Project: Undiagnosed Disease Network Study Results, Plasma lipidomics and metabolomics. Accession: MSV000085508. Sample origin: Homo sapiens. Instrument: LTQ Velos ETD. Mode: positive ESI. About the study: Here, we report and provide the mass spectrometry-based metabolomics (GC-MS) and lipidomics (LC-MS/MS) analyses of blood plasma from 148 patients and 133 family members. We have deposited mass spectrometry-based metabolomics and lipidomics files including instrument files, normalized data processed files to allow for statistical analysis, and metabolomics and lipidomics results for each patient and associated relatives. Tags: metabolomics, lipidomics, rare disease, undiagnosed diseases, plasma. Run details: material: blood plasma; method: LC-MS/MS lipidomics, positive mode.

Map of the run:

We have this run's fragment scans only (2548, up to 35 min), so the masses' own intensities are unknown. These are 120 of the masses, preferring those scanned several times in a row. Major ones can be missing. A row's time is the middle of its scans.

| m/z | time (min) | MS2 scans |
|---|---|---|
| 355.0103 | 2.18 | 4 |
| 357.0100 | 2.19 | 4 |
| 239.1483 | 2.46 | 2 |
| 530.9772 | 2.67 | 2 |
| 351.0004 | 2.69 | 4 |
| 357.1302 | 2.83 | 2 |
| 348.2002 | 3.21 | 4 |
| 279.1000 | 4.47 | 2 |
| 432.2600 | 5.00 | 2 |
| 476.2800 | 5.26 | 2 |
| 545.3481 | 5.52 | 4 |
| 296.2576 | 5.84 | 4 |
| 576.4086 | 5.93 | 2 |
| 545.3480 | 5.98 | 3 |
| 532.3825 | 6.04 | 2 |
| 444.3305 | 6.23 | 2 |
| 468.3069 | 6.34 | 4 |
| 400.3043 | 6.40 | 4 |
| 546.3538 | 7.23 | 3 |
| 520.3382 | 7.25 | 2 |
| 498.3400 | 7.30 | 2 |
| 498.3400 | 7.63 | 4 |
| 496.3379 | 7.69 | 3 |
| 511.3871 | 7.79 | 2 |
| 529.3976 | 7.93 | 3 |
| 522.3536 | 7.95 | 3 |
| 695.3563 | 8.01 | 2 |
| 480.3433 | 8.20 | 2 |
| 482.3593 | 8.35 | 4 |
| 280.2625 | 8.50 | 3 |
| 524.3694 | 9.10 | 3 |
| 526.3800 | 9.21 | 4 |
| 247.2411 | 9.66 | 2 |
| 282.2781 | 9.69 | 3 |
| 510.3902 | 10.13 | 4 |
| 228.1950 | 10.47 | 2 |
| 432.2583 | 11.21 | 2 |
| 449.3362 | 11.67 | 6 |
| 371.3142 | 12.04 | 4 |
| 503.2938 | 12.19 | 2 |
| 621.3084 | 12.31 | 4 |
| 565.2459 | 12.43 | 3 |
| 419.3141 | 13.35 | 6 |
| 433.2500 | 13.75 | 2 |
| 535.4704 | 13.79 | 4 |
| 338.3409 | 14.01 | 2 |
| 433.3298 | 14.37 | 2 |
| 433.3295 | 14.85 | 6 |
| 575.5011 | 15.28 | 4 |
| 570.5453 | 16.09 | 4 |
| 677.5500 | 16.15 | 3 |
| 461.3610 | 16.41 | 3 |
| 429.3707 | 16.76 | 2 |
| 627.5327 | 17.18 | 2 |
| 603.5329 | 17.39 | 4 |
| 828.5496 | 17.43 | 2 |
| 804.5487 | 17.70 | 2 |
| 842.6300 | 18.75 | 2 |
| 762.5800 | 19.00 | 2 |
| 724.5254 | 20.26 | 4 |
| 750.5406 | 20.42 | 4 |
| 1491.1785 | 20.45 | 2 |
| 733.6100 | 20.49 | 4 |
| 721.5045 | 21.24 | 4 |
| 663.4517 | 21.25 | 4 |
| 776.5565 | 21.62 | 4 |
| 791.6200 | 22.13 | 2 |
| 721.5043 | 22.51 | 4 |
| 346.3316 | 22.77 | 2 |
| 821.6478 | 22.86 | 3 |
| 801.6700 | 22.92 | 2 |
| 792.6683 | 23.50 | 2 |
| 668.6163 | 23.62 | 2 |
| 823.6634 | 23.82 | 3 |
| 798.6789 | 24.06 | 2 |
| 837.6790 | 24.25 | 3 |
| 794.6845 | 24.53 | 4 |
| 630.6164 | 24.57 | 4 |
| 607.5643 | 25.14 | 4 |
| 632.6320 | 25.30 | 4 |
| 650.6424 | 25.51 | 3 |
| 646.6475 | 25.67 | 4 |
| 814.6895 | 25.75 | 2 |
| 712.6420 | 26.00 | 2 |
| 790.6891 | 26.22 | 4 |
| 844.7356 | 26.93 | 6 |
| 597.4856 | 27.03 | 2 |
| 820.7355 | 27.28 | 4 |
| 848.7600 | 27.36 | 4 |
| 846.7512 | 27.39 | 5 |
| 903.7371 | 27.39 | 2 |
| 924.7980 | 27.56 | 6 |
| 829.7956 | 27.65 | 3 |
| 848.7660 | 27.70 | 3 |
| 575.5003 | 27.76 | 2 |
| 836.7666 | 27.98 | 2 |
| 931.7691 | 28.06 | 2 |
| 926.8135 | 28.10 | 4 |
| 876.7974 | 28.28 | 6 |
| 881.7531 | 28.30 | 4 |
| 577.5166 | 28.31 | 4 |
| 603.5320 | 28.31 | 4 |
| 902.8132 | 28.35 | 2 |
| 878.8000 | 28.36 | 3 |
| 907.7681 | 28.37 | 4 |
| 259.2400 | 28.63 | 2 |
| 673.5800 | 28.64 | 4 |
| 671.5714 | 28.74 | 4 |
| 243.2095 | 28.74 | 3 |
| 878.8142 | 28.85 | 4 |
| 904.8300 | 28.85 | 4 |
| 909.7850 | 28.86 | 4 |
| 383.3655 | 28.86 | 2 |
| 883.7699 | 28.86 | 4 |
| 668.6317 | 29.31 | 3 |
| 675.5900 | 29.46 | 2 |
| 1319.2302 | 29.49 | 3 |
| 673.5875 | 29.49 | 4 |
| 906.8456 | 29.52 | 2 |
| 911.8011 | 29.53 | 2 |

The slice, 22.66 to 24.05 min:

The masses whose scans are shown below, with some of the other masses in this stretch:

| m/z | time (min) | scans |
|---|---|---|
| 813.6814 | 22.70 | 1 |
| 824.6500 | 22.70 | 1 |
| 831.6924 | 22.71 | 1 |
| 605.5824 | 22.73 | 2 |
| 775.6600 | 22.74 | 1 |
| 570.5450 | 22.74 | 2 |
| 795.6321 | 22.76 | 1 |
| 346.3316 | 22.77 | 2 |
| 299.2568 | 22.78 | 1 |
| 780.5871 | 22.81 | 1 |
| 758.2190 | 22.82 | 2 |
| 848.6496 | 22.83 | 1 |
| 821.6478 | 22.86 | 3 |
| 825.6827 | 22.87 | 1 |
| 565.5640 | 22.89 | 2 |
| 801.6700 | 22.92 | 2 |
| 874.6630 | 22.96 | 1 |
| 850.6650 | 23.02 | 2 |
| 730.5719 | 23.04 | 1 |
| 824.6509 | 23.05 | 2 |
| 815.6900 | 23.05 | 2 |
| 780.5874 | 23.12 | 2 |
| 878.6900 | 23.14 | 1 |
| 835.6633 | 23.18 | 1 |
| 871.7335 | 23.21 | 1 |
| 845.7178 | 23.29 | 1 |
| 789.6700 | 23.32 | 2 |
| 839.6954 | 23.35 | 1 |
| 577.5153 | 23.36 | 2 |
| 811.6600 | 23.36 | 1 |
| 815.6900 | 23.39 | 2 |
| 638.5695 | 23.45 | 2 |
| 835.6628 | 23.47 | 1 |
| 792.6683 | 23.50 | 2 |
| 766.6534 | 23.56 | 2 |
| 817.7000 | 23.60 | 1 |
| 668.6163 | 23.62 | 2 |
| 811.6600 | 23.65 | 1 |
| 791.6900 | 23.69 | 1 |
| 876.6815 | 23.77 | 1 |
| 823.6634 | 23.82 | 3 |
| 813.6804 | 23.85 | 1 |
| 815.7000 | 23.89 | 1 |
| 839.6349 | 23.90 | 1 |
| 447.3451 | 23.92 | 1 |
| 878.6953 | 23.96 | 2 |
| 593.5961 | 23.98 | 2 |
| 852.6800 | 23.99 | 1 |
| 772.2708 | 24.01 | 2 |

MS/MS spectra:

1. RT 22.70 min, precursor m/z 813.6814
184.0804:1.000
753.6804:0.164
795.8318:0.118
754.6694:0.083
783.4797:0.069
Ion formula probably C47H94N2O6P+.

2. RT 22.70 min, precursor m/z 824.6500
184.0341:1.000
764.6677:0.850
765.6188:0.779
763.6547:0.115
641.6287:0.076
Ion formula probably C48H91NO7P+. A better scan would help confirm this.

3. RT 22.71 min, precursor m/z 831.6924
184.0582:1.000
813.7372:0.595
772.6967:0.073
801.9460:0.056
Ion formula probably C47H96N2O7P+. A better scan would help confirm this.

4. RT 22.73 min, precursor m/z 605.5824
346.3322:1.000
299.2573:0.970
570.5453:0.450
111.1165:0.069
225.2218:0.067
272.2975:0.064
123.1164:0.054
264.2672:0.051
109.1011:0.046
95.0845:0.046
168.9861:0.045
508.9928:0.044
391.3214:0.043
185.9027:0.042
Reads as inorganic or metal-containing ion. A better scan would help confirm this.

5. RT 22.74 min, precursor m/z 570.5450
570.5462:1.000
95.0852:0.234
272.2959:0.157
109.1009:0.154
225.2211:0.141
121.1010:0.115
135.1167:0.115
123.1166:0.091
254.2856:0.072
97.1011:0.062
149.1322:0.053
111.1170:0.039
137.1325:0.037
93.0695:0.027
By mass alone: 149.1322 C11H17+, 137.1325 C10H17+, 135.1167 C10H15+, 123.1166 C9H15+, 121.1010 C9H13+, 111.1170 C8H15+, 109.1009 C8H13+, 97.1011 C7H13+, 95.0852 C7H11+, 93.0695 C7H9+.

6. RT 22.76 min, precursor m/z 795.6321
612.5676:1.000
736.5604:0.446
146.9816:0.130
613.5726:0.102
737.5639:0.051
Ion C44H89N2NaO6P+, likely [M+Na]+ of C44H89N2O6P; structure open.
Peaks:
  146.9816 C2H5NaO4P+
  736.5604 C41H80NNaO6P+ (C3H9N lost)

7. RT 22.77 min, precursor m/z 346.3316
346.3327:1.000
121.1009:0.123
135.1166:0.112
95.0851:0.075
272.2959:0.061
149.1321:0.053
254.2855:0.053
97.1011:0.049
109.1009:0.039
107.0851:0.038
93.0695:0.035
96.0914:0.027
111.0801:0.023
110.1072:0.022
By mass alone: 135.1166 C10H15+, 121.1009 C9H13+, 111.0801 C7H11O+, 109.1009 C8H13+, 107.0851 C8H11+, 97.1011 C7H13+, 95.0851 C7H11+, 93.0695 C7H9+. Tentative formulas, best first: C20H44NO3+ 0.21.

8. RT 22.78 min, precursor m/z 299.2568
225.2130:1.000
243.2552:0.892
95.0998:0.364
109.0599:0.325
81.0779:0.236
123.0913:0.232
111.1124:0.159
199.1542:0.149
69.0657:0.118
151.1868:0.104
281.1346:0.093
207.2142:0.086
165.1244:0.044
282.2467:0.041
The ion is C18H35O3+. A better scan would help confirm this. Much of the strong signal is not assigned to this ion.

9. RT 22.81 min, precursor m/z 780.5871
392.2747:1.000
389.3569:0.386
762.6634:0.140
Ion formula probably C45H83NO7P+.

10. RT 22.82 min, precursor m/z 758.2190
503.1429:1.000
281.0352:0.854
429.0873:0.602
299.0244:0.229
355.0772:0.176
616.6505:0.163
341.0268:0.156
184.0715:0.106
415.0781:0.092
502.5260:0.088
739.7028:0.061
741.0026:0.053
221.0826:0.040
Reads as siloxane background ion. A better scan would help confirm this.

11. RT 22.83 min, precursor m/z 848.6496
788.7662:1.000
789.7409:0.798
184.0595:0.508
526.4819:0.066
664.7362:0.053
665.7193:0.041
Ion formula probably C50H91NO7P+. A better scan would help confirm this. Much of the strong signal is not assigned to this ion.

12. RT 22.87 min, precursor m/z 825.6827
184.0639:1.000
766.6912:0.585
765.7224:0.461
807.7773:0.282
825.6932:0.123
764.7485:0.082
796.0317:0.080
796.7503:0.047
The ion is C48H94N2O6P+. A better scan would help confirm this.

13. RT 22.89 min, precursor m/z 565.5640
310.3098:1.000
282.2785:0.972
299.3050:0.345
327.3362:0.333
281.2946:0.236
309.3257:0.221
[M+H]+ of C36H72N2O2; probably N-[2-(hexadecanoylamino)ethyl]octadecanamide, CCCCCCCCCCCCCCCCCC(=O)NCCNC(=O)CCCCCCCCCCCCCCC or a near isomer.
Peaks:
  281.2946 C18H37N2+
  282.2785 C18H36NO+
  299.3050 C18H39N2O+
  309.3257 C20H41N2+
  310.3098 C20H40NO+
  327.3362 C20H43N2O+

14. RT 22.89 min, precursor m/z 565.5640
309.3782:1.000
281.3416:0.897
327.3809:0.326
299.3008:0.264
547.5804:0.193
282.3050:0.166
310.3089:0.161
The ion is C36H73N2O2+. A better scan would help confirm this. Much of the strong signal is not assigned to this ion.

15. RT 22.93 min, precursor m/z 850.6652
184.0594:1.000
A weak lead: PC 42:3, C50H94NO8P, [M+H-H2O]+. A better scan would help confirm this.
Peaks:
  184.0594 C8H10NO4+

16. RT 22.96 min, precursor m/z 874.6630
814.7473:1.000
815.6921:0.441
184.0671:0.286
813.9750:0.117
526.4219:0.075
Ion formula probably C52H93NO7P+. A better scan would help confirm this. Much of the strong signal is not assigned to this ion.

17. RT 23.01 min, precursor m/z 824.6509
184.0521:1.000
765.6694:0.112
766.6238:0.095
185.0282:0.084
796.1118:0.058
Ion C48H91NO7P+, likely [M+H]+ of C48H90NO7P; structure open. A better scan would help confirm this.

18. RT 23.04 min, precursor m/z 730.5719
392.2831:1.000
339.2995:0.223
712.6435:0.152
Ion formula probably C41H81NO7P+. A better scan would help confirm this.

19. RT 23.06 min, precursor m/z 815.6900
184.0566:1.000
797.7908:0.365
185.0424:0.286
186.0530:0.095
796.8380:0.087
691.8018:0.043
Ion formula probably C47H94N2O6P+. The selected precursor is its M+2 isotope peak.

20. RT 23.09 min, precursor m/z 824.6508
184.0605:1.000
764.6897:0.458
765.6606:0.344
A weak lead: PC O-40:4, C48H90NO7P, [M+H]+. A better scan would help confirm this.
Peaks:
  184.0605 C8H10NO4+

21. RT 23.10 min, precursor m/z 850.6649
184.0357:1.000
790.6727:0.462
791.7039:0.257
Probably PC O-42:5, C50H92NO7P, as [M+H]+. A better scan would help confirm this.
Peaks:
  184.0357 C4H11NO5P+

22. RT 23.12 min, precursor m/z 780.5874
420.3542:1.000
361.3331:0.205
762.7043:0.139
Ion formula probably C45H83NO7P+.

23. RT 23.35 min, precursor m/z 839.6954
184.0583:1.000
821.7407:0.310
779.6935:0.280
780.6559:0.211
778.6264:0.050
Ion formula probably C49H96N2O6P+. A better scan would help confirm this. Much of the strong signal is not assigned to this ion.

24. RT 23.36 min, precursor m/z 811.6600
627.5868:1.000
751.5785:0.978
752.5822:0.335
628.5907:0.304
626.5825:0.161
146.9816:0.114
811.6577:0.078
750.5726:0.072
Ion formula probably C45H93N2NaO6P+. A better scan would help confirm this.

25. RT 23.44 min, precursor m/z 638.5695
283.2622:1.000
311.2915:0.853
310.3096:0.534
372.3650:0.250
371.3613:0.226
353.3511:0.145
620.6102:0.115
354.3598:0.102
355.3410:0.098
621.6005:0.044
The ion is C39H76NO5+. A better scan would help confirm this.

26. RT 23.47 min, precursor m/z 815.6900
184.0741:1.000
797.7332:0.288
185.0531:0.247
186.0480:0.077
Ion formula probably C47H94N2O6P+. The selected precursor is its M+2 isotope peak.

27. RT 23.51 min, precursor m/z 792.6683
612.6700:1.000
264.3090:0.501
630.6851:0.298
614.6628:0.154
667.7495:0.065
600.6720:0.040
The ion is C48H90NO7+. A better scan would help confirm this.

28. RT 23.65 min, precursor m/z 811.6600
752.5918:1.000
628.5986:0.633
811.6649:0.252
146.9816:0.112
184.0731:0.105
Probably SM 40:0;O2, C45H93N2O6P, as [M+Na]+.
Peaks:
  146.9816 C2H5NaO4P+
  752.5918 C42H84NNaO6P+ (C3H9N lost)
  811.6649 C45H93N2NaO6P+ (precursor)

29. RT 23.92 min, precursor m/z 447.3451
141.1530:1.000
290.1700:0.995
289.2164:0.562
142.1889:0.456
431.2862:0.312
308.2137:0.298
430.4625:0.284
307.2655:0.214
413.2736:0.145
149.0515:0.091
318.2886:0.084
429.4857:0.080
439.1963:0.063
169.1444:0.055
Ion formula probably C28H47O4+. Much of the strong signal is not assigned to this ion.

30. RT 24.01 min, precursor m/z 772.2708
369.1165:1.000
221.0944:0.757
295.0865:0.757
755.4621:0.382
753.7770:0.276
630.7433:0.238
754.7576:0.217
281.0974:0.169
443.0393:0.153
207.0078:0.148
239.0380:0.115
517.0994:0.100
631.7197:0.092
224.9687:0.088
Reads as siloxane background ion. A better scan would help confirm this.

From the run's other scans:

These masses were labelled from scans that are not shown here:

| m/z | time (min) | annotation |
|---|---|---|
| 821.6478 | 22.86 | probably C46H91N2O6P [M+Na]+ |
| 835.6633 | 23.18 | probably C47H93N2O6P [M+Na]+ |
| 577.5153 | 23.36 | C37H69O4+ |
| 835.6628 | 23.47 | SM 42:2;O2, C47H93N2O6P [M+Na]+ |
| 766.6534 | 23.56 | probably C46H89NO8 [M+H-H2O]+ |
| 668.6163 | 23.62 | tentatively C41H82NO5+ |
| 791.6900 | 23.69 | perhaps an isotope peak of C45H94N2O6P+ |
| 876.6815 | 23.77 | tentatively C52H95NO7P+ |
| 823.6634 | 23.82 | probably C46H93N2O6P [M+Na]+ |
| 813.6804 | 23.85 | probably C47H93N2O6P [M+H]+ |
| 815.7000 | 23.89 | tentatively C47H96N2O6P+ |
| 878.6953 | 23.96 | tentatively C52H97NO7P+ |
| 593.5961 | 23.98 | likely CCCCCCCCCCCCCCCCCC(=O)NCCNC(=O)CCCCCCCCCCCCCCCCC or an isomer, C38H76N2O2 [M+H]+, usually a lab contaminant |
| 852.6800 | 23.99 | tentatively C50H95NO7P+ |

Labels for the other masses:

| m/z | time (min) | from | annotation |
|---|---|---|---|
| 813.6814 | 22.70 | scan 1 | tentatively C47H94N2O6P+ |
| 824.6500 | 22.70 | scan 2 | tentatively C48H91NO7P+ |
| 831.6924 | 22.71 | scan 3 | tentatively C47H96N2O7P+ |
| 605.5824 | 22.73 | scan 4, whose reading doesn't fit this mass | unlabelled |
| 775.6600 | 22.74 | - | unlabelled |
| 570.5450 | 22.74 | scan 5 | unlabelled |
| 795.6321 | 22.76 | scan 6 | probably C44H89N2O6P [M+Na]+ |
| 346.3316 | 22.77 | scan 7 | unlabelled |
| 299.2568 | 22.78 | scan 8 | probably C18H35O3+ (the spectrum may be mixed) |
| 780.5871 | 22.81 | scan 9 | tentatively C45H83NO7P+ |
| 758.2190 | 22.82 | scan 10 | probably a siloxane background ion |
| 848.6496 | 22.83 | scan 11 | tentatively C50H91NO7P+ (the spectrum may be mixed) |
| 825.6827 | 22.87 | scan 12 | probably C48H94N2O6P+ |
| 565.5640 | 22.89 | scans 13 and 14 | likely N-[2-(hexadecanoylamino)ethyl]octadecanamide or an isomer, C36H72N2O2 [M+H]+, usually a lab contaminant |
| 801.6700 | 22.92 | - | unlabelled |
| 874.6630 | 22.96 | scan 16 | tentatively C52H93NO7P+ (the spectrum may be mixed) |
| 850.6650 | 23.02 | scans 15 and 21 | likely PC O-42:5, C50H92NO7P [M+H]+ |
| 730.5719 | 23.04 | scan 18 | tentatively C41H81NO7P+ |
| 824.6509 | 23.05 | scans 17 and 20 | tentatively PC O-40:4, C48H90NO7P [M+H]+ |
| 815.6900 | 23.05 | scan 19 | perhaps an isotope peak of C47H94N2O6P+ |
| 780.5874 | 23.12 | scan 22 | tentatively C45H83NO7P+ |
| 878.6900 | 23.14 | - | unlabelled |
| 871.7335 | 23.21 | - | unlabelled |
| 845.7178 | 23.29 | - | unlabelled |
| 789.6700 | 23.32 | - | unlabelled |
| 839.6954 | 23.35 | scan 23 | tentatively C49H96N2O6P+ (the spectrum may be mixed) |
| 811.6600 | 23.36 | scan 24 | tentatively C45H93N2NaO6P+ |
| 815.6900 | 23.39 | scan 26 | perhaps an isotope peak of C47H94N2O6P+ |
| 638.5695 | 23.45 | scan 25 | probably C39H76NO5+ |
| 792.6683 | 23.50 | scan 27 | probably C48H90NO7+ |
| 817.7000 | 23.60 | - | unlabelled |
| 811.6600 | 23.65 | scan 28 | likely SM 40:0;O2, C45H93N2O6P [M+Na]+ |
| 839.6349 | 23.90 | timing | probably [M+K]+ of the molecule that gives 823.6634 (C46H93N2O6P) |
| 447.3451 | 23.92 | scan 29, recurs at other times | tentatively C28H47O4+ (the spectrum may be mixed) (perhaps background, or a peak's tail) |
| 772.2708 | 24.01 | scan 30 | probably a siloxane background ion |

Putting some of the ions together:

- At 23.82 min, 2 masses probably come from one molecule, C46H93N2O6P: 823.6634 [M+Na]+ and 839.6349 [M+K]+.